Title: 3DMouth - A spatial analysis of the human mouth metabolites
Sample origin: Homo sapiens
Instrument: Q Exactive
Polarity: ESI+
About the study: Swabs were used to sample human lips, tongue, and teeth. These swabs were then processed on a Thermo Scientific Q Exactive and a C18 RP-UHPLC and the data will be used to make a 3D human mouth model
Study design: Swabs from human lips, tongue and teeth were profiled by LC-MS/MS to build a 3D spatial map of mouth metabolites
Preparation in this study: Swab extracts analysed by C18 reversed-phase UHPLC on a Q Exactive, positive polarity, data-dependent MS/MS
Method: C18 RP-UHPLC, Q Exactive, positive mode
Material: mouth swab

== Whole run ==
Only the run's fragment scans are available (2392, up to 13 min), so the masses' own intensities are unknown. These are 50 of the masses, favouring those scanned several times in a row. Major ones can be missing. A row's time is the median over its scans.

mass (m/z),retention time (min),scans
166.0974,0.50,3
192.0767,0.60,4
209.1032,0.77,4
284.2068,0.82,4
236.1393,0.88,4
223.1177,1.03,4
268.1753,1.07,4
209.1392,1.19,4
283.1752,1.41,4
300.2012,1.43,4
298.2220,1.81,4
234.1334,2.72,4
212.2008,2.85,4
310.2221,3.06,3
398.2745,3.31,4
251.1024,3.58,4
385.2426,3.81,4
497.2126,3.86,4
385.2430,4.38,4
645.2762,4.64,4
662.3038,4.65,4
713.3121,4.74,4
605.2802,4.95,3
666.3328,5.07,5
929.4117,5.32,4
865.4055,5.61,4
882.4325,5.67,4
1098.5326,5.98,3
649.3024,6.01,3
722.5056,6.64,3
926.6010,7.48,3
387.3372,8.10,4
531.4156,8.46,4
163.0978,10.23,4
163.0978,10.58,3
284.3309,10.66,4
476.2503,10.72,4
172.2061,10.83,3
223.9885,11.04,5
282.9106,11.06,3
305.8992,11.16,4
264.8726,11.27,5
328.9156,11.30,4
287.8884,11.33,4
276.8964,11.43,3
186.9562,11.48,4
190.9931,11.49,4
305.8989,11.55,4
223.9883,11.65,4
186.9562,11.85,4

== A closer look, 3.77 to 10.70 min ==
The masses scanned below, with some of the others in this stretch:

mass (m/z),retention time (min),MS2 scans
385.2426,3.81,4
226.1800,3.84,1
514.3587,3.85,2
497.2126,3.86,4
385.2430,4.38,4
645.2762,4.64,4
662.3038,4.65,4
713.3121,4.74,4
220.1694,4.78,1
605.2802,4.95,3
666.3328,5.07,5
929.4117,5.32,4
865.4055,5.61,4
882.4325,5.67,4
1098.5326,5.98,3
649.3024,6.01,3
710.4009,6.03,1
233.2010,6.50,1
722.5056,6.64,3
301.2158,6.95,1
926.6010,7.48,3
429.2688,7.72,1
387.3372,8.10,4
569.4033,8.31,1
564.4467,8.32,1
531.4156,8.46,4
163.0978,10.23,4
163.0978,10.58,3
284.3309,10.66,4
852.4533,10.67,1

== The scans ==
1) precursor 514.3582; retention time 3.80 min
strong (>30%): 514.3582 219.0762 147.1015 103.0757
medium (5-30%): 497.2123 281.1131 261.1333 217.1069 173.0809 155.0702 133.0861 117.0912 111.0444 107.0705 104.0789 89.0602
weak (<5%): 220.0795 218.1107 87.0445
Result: Composition C24H52NO10+; not identified further. Another ion of the same compound would help confirm this. Confidence 0.90.
Annotated peaks:
- 87.0445 C4H7O2+
- 89.0602 C4H9O2+
- 103.0757 C5H11O2+
- 107.0705 C4H11O3+
- 111.0444 C6H7O2+
- 117.0912 C6H13O2+
- 147.1015 C7H15O3+
- 217.1069 C10H17O5+
- 261.1333 C12H21O6+
- 514.3582 precursor

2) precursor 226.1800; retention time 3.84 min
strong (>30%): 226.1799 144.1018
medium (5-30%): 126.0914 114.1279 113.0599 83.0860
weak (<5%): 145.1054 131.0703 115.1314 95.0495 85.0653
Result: C13H24NO2+; most likely C13H23NO2 as [M+H]+. No structure assigned. Confidence 0.91.
Annotated peaks:
- 83.0860 C6H11+
- 85.0653 C5H9O+
- 95.0495 C6H7O+
- 113.0599 C6H9O2+
- 114.1279 C7H16N+
- 126.0914 C7H12NO+
- 144.1018 C7H14NO2+ (C6H10 lost)
- 226.1799 precursor
Structure candidates for C13H23NO2 [M+H]+, most likely first:
- N-cyclohexyl-N-methyloxane-4-carboxamide, CN(C(=O)C1CCOCC1)C1CCCCC1 (0.15)
- not listed (0.85)

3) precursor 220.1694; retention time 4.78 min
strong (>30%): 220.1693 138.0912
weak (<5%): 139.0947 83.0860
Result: C14H22NO+; most likely C14H21NO as [M+H]+. No structure assigned. Confidence 0.97.
Annotated peaks:
- 83.0860 C6H11+
- 138.0912 C8H12NO+ (C6H10 lost)
- 220.1693 precursor

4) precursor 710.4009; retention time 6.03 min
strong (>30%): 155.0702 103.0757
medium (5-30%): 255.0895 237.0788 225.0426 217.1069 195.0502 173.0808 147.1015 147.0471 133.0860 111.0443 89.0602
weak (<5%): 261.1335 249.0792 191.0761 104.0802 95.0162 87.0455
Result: Formula C41H49F2N7O2 ([M+H]+), rings plus double bonds: 20. No structure assigned.
Annotated peaks:
- 87.0455 C4H7O2+
- 103.0757 C5H11O2+
- 111.0443 C6H7O2+
- 147.0471 C4H5F2N4+
- 217.1069 C11H15F2O2+
- 255.0895 C13H11N4O2+

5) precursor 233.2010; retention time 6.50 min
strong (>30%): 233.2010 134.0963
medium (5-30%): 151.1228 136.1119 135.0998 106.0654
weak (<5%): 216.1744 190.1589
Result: C15H25N2+; most likely C15H24N2 as [M+H]+. No structure assigned. Confidence 0.96.
Annotated peaks:
- 106.0654 C7H8N+
- 134.0963 C9H12N+ (C6H13N lost)
- 136.1119 C9H14N+ (C6H11N lost)
- 151.1228 C9H15N2+ (C6H10 lost)
- 190.1589 C13H20N+ (C2H5N lost)
- 216.1744 C15H22N+ (NH3 lost)
- 233.2010 precursor

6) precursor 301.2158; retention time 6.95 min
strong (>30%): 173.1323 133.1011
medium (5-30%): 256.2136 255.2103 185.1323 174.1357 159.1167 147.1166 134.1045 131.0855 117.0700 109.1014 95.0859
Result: Composition C20H29O2+; not identified further. Confidence 1.00. Likely class: Prenol lipids.
Annotated peaks:
- 95.0859 C7H11+
- 109.1014 C8H13+
- 117.0700 C9H9+
- 131.0855 C10H11+
- 147.1166 C11H15+
- 159.1167 C12H15+
- 173.1323 C13H17+
- 185.1323 C14H17+
- 255.2103 C19H27+ (CH2O2 lost)

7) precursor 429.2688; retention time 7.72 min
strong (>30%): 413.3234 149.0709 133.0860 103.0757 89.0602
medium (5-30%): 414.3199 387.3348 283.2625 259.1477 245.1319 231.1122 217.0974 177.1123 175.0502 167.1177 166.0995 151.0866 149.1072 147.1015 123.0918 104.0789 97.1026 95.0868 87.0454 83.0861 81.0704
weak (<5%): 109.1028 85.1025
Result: Low-mass fragments fit 97.1026 C7H13+, 95.0868 C7H11+, 89.0602 C4H9O2+, 87.0454 C4H7O2+, 83.0861 C6H11+. Commonly read as 89.0602 (polyethylene glycol unit), though other structures fit.

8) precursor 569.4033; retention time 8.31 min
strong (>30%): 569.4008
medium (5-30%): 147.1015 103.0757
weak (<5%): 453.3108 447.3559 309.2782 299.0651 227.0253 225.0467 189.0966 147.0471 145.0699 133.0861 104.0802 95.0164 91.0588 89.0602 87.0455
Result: C30H58NaO8+; most likely C30H58O8 as [M+Na]+. No structure assigned. Another ion of the same compound would help confirm this. Confidence 0.91.
Annotated peaks:
- 87.0455 C4H7O2+
- 103.0757 C5H11O2+
- 147.1015 C7H15O3+
- 569.4008 precursor

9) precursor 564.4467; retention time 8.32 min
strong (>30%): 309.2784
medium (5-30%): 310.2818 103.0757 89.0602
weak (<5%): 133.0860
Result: Appears at about the same time as scan 8, and the two masses fit one molecule, C30H58O8, as [M+Na]+ there and [M+NH4]+ here. That would make the ion C30H62NO8+.
Annotated peaks:
- 103.0757 C5H11O2+
- 309.2784 C20H37O2+
Structure candidates for C30H58O8 [M+NH4]+, most likely first:
- CCCCCCCCC=CCCCCCCCC(=O)OCCOCCOCCOCCOCCOCCO (0.27)
- not listed (0.73)

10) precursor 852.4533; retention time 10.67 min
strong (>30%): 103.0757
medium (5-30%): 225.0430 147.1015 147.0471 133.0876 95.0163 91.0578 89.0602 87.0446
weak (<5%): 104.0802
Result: Low-mass fragments fit 89.0602 C4H9O2+, 87.0446 C4H7O2+.

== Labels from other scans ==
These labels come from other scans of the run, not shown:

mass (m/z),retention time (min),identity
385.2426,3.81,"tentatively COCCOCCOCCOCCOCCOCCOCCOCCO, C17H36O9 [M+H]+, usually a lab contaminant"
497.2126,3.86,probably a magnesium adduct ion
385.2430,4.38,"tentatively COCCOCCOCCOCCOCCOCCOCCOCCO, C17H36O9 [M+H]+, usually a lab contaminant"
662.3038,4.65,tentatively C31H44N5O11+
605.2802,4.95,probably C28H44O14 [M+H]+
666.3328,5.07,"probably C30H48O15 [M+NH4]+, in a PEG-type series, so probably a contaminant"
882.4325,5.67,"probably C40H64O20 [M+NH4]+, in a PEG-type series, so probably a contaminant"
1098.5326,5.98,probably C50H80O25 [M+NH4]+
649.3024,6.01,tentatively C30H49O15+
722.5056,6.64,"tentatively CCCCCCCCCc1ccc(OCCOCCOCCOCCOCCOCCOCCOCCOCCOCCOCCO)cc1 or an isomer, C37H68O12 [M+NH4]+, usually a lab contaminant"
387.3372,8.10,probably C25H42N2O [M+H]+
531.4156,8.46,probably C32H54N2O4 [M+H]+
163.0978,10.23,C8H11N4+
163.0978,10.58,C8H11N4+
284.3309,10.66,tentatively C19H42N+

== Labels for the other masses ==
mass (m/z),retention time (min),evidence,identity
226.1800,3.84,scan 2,probably C13H23NO2 [M+H]+
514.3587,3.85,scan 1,"probably C24H52NO10+, in a PEG-type series, so probably a contaminant"
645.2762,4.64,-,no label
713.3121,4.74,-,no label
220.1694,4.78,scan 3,probably C14H21NO [M+H]+
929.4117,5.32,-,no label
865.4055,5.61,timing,"probably [M+H]+ of the molecule that gives 882.4325 (C40H64O20), in a PEG-type series, so probably a contaminant"
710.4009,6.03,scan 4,probably C41H49F2N7O2 [M+H]+
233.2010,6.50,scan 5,probably C15H24N2 [M+H]+
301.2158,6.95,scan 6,C20H29O2+
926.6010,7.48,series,"likely an ethoxylated polymer, in a series with steps of C2H4O"
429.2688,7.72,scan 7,no label
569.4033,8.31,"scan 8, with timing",probably [M+Na]+ of the molecule that gives 564.4467 (C30H58O8)
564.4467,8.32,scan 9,probably C30H58O8 [M+NH4]+
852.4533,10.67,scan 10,no label

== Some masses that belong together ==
- At 5.67 min, 2 masses probably come from one molecule, C40H64O20, in a PEG-type series, so probably a contaminant: 882.4325 [M+NH4]+ and 865.4055 [M+H]+.
- At 8.32 min, 2 masses probably come from one molecule, C30H58O8: 564.4467 [M+NH4]+ and 569.4033 [M+Na]+.